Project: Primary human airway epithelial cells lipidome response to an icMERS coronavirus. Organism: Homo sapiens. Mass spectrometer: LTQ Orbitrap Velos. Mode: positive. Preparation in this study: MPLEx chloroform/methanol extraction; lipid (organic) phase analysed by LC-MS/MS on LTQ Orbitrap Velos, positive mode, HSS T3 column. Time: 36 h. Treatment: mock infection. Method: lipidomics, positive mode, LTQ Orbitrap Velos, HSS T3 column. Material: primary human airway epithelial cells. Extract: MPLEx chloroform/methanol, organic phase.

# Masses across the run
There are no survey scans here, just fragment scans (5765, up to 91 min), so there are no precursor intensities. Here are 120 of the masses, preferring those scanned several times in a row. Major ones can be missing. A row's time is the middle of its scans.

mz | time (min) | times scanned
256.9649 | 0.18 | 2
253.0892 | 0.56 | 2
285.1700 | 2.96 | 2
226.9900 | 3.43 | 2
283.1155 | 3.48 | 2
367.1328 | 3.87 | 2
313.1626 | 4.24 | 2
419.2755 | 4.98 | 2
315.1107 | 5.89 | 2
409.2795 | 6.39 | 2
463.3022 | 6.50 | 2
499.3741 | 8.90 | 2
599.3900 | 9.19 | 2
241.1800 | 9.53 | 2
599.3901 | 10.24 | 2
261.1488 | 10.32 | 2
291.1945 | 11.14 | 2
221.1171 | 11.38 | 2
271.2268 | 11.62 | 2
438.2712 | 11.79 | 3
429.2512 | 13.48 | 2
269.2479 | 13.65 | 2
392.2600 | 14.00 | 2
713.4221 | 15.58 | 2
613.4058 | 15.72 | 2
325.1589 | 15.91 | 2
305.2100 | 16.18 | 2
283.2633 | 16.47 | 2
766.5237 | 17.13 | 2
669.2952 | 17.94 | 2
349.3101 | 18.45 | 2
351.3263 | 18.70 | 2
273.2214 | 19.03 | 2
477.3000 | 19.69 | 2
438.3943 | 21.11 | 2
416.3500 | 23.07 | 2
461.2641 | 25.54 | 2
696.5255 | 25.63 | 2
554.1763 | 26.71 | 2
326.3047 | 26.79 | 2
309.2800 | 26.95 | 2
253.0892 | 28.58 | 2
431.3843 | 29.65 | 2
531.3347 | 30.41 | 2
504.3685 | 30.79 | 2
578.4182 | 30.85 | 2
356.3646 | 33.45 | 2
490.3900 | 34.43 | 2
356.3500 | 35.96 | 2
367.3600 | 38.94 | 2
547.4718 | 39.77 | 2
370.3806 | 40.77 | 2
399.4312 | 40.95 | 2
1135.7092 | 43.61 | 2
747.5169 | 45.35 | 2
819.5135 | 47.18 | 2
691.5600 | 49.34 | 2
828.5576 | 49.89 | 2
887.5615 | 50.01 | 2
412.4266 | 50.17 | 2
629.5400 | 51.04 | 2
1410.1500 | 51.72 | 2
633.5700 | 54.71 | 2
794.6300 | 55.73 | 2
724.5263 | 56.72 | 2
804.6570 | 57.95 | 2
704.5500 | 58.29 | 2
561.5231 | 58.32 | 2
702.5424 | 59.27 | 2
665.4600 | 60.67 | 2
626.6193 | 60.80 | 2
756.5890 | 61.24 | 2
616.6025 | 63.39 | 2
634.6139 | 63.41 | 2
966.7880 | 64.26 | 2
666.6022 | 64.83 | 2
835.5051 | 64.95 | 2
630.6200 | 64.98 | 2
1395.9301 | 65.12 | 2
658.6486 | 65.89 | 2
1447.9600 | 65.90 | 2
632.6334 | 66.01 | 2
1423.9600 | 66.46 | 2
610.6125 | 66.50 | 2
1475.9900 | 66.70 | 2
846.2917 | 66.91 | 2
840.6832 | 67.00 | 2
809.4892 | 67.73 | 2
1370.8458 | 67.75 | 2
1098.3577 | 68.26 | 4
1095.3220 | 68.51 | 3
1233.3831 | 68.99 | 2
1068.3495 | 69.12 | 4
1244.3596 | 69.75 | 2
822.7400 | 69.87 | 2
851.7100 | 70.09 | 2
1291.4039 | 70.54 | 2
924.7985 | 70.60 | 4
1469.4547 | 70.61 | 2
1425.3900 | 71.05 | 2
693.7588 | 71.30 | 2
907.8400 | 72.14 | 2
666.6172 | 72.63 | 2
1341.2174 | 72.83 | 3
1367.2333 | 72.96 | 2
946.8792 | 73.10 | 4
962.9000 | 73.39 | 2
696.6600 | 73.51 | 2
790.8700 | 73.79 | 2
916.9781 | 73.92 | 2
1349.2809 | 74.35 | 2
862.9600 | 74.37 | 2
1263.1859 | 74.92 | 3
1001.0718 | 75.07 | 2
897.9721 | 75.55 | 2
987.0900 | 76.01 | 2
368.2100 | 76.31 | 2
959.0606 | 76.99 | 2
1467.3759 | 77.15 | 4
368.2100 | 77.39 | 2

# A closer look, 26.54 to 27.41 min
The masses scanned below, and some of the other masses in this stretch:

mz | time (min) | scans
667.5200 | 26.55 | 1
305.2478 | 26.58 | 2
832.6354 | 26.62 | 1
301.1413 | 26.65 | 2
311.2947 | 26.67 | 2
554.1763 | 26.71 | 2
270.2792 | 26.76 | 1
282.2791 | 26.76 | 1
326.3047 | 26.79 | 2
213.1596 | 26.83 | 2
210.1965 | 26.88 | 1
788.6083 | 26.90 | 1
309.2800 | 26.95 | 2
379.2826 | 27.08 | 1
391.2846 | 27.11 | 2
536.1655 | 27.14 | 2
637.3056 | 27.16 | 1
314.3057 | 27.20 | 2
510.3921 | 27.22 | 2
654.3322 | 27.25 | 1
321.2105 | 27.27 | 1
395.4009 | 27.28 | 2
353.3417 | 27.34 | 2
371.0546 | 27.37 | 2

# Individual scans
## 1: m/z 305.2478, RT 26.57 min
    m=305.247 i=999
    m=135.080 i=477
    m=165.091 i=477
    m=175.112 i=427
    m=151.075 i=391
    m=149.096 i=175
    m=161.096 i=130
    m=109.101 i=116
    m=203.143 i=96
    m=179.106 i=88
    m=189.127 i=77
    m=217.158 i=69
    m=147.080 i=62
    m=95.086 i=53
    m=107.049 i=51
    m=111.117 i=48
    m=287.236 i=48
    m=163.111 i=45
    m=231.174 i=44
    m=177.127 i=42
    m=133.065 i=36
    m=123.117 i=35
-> The ion is C20H33O2+.
Peaks: 95.086 C7H11+ | 107.049 C7H7O+ | 109.101 C8H13+ | 111.117 C8H15+ | 123.117 C9H15+ | 133.065 C9H9O+ | 135.080 C9H11O+ | 147.080 C10H11O+ | 149.096 C10H13O+ | 151.075 C9H11O2+ | 161.096 C11H13O+ | 163.111 C11H15O+ | 165.091 C10H13O2+ | 175.112 C12H15O+ | 177.127 C12H17O+ | 179.106 C11H15O2+ | 189.127 C13H17O+ | 203.143 C14H19O+ | 217.158 C15H21O+ | 231.174 C16H23O+ | 287.236 C20H31O+ | 305.247 C20H33O2+ precursor

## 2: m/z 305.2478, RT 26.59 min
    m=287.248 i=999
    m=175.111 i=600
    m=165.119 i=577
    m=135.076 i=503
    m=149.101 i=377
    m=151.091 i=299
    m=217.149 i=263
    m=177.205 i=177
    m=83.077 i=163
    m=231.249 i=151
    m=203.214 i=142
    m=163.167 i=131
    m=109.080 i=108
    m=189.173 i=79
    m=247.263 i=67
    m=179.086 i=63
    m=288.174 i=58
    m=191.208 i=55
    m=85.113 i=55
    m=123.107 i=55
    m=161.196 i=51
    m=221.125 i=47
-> Tentative composition C20H33O2+. Some main peaks are unassigned, so the spectrum may be mixed.

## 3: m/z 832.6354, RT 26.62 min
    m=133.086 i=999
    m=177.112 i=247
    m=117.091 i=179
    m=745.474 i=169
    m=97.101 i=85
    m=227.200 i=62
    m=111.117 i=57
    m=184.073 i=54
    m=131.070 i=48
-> Ion C42H90NO14+, likely [M+NH4]+ of C42H86O14; structure open.
Chance of each structure for C42H86O14 [M+NH4]+: CCCCCCCCCCCCCCCCOCCOCCOCCOCCOCCOCCOCCOCCOCCOCCOCCOCCOCCO (0.55) | something else (0.45)
Peaks: 97.101 C7H13+ | 111.117 C8H15+ | 117.091 C6H13O2+ | 131.070 C6H11O3+ | 133.086 C6H13O3+ | 177.112 C8H17O4+ | 227.200 C14H27O2+

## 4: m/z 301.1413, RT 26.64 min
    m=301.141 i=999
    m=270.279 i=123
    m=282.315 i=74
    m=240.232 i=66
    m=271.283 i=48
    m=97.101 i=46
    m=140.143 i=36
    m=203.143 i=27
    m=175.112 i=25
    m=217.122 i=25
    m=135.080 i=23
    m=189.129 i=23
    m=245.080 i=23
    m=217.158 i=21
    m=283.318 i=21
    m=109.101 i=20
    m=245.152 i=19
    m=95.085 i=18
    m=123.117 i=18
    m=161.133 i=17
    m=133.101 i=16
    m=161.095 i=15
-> Tentative composition C16H22NaO4+. This spectrum alone may not be enough to confirm it.

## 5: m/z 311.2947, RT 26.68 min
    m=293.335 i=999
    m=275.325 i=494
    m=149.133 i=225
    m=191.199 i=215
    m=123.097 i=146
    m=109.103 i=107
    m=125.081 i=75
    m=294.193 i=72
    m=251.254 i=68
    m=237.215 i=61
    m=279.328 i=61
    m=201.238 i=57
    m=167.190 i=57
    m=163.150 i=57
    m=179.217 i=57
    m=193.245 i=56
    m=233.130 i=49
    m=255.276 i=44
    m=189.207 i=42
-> Tentative composition C20H39O2+. Some main peaks are unassigned, so the spectrum may be mixed.

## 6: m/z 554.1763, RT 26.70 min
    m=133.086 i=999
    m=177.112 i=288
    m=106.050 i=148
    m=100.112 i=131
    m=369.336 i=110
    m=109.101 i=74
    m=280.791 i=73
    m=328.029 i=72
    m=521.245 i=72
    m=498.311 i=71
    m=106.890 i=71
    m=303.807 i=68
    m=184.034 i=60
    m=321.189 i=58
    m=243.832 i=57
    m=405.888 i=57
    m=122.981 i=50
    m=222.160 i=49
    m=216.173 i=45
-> By mass alone: 109.101 C8H13+, 106.050 C3H8NO3+, 100.112 C6H14N+.

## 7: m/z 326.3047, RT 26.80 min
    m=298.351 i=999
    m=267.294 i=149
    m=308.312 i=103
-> Tentative composition C20H40NO2+. Some main peaks are unassigned, so the spectrum may be mixed.

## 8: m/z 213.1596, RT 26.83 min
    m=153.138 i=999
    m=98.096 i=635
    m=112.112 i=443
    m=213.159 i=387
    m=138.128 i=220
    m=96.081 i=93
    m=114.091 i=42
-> Ion C11H21N2O2+, likely [M+H]+ of C11H20N2O2; structure open.
Peaks: 96.081 C6H10N+ | 98.096 C6H12N+ | 112.112 C7H14N+ | 114.091 C6H12NO+ | 138.128 C9H16N+ | 153.138 C9H17N2+ | 213.159 C11H21N2O2+ precursor

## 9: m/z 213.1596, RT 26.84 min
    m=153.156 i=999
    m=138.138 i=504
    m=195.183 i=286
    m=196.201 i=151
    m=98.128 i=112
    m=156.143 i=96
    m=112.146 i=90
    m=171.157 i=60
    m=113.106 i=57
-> The ion is C11H21N2O2+. This scan alone may not settle the call. Some main peaks are unassigned, so the spectrum may be mixed.

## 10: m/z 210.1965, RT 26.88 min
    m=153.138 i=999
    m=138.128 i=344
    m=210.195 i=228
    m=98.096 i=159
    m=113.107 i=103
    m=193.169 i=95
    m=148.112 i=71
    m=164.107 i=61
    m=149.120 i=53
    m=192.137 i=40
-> Ion C12H24N3+, likely [M+H]+ of C12H23N3; structure open.
Peaks: 98.096 C6H12N+ | 113.107 C6H13N2+ | 138.128 C9H16N+ | 153.138 C9H17N2+ | 193.169 C12H21N2+ | 210.195 C12H24N3+ precursor

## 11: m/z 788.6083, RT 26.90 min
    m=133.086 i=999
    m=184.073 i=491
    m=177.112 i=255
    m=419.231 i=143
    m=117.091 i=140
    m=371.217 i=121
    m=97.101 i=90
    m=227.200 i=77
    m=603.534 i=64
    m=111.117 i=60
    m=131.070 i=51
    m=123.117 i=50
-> By mass alone: 111.117 C8H15+, 97.101 C7H13+.

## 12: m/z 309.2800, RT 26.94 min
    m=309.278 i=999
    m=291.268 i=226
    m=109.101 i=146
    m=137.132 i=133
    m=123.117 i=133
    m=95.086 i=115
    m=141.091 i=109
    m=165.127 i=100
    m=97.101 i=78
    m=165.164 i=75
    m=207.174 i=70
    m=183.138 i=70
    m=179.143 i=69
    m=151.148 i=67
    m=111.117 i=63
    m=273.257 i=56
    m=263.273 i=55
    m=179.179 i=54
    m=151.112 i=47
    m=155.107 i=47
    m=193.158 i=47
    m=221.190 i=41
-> The ion is C20H37O2+.
Peaks: 95.086 C7H11+ | 97.101 C7H13+ | 109.101 C8H13+ | 111.117 C8H15+ | 123.117 C9H15+ | 137.132 C10H17+ | 141.091 C8H13O2+ | 151.112 C10H15O+ | 151.148 C11H19+ | 155.107 C9H15O2+ | 165.127 C11H17O+ | 165.164 C12H21+ | 179.143 C12H19O+ | 179.179 C13H23+ | 183.138 C11H19O2+ | 193.158 C13H21O+ | 207.174 C14H23O+ | 221.190 C15H25O+ | 263.273 C19H35+ | 273.257 C20H33+ | 291.268 C20H35O+ | 309.278 C20H37O2+ precursor

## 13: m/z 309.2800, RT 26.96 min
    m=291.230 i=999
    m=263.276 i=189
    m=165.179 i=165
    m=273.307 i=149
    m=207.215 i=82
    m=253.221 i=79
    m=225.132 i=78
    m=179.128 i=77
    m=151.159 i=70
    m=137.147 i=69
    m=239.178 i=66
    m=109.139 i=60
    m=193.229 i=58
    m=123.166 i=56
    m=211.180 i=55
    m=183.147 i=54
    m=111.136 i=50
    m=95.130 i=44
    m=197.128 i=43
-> The ion is C20H37O2+. This scan alone may not settle the call. Some main peaks are unassigned, so the spectrum may be mixed.

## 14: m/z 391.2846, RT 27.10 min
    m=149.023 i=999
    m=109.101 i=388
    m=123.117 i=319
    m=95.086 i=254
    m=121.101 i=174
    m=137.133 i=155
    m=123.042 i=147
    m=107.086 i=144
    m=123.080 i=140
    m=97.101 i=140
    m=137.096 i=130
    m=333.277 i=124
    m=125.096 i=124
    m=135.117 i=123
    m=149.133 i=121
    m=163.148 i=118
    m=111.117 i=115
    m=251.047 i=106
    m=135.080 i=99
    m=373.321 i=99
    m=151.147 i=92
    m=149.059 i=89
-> Ion C24H39O4+, likely [M+H]+ of C24H38O4; structure open.
Peaks: 95.086 C7H11+ | 97.101 C7H13+ | 107.086 C8H11+ | 109.101 C8H13+ | 111.117 C8H15+ | 121.101 C9H13+ | 123.080 C8H11O+ | 123.117 C9H15+ | 125.096 C8H13O+ | 135.080 C9H11O+ | 135.117 C10H15+ | 137.096 C9H13O+ | 137.133 C10H17+ | 149.023 C8H5O3+ | 149.059 C9H9O2+ | 149.133 C11H17+ | 151.147 C11H19+ | 163.148 C12H19+ | 333.277 C22H37O2+

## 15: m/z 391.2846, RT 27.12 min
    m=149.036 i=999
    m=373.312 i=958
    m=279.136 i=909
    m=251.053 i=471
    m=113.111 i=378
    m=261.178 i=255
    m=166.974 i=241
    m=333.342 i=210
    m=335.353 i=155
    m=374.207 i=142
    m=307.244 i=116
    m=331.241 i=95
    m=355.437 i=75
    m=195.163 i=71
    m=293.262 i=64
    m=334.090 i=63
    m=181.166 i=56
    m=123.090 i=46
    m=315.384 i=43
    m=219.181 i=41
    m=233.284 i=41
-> The ion is C24H39O4+. This scan alone may not settle the call. Some main peaks are unassigned, so the spectrum may be mixed.

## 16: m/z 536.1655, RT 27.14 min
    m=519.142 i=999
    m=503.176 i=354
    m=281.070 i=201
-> Reads as siloxane background ion. This scan alone may not settle the call.

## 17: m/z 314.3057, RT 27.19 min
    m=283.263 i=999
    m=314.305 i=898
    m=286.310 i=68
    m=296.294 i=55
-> The ion is C19H40NO2+.
Peaks: 283.263 C18H35O2+ | 286.310 C18H40NO+ | 296.294 C19H38NO+ | 314.305 C19H40NO2+ precursor

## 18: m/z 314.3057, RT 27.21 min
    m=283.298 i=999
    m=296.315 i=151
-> The ion is C19H40NO2+.

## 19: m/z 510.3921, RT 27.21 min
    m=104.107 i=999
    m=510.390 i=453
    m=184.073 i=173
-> Likely the lipid LPC O-18:0 (C26H56NO6P, [M+H]+).
Peaks: 104.107 C5H14NO+ | 184.073 C5H15NO4P+ | 510.390 C26H57NO6P+ precursor

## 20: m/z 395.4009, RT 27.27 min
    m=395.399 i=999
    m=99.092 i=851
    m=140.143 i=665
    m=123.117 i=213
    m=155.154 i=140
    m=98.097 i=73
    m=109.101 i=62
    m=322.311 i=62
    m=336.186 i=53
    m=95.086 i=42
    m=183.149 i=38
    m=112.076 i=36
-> Tentative composition C25H51N2O+.
Peaks: 95.086 C7H11+ | 98.097 C6H12N+ | 99.092 C5H11N2+ | 109.101 C8H13+ | 112.076 C6H10NO+ | 123.117 C9H15+ | 140.143 C9H18N+ | 155.154 C9H19N2+ | 183.149 C10H19N2O+ | 322.311 C21H40NO+ | 395.399 C25H51N2O+ precursor

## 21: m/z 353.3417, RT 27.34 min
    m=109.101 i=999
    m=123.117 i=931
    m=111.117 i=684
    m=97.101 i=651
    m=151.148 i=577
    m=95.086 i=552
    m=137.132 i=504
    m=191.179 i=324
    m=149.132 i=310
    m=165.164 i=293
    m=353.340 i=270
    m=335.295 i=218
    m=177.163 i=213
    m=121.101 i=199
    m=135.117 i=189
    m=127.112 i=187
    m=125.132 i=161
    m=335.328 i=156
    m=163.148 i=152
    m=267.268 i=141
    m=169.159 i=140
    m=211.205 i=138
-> Ion C23H45O2+, likely [M+H]+ of C23H44O2; structure open.
Peaks: 95.086 C7H11+ | 97.101 C7H13+ | 109.101 C8H13+ | 111.117 C8H15+ | 121.101 C9H13+ | 123.117 C9H15+ | 125.132 C9H17+ | 127.112 C8H15O+ | 135.117 C10H15+ | 137.132 C10H17+ | 149.132 C11H17+ | 151.148 C11H19+ | 163.148 C12H19+ | 165.164 C12H21+ | 169.159 C11H21O+ | 177.163 C13H21+ | 191.179 C14H23+ | 211.205 C14H27O+ | 267.268 C18H35O+ | 335.328 C23H43O+ | 353.340 C23H45O2+ precursor

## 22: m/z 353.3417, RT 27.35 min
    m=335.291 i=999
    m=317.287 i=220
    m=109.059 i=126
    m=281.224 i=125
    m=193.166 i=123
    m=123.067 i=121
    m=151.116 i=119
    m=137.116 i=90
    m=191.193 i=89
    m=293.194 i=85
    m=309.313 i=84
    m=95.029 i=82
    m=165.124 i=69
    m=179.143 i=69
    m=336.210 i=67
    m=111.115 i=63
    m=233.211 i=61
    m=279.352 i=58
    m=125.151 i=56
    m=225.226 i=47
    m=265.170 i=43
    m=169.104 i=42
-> The ion is C23H45O2+. This scan alone may not settle the call. Some main peaks are unassigned, so the spectrum may be mixed.

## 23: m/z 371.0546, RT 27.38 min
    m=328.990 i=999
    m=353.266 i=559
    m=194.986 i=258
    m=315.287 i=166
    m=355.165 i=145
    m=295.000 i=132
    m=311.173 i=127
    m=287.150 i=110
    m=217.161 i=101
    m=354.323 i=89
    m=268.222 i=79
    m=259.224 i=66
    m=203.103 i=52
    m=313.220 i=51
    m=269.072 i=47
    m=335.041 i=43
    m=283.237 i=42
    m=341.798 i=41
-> Reads as metal adduct ion. This scan alone may not settle the call.

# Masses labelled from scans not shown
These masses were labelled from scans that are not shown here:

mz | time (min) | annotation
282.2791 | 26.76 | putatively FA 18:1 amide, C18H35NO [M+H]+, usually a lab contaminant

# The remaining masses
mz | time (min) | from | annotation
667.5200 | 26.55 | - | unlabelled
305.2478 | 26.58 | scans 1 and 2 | C20H33O2+
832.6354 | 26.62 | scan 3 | probably C42H86O14 [M+NH4]+
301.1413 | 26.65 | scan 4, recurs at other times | tentatively C16H22NaO4+ (perhaps background, or a peak's tail)
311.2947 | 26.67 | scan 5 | tentatively C20H39O2+ (the spectrum may be mixed)
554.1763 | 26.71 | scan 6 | unlabelled
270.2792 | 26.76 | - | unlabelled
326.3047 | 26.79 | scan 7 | tentatively C20H40NO2+ (the spectrum may be mixed)
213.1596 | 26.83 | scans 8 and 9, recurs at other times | probably C11H20N2O2 [M+H]+ (perhaps background, or a peak's tail)
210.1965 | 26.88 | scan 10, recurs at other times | probably C12H23N3 [M+H]+ (perhaps background, or a peak's tail)
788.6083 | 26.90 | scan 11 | unlabelled
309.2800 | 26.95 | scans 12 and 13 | C20H37O2+
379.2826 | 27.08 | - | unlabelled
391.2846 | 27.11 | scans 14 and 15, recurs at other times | probably C24H38O4 [M+H]+ (perhaps background, or a peak's tail)
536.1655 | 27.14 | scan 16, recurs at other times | probably a siloxane background ion (perhaps background, or a peak's tail)
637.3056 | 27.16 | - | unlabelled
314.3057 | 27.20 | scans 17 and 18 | C19H40NO2+
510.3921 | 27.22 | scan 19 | likely LPC O-18:0, C26H56NO6P [M+H]+
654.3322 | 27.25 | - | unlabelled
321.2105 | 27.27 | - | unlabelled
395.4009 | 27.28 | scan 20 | tentatively C25H51N2O+
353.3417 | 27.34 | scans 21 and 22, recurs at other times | probably C23H44O2 [M+H]+ (perhaps background, or a peak's tail)
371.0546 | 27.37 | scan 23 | probably a metal adduct ion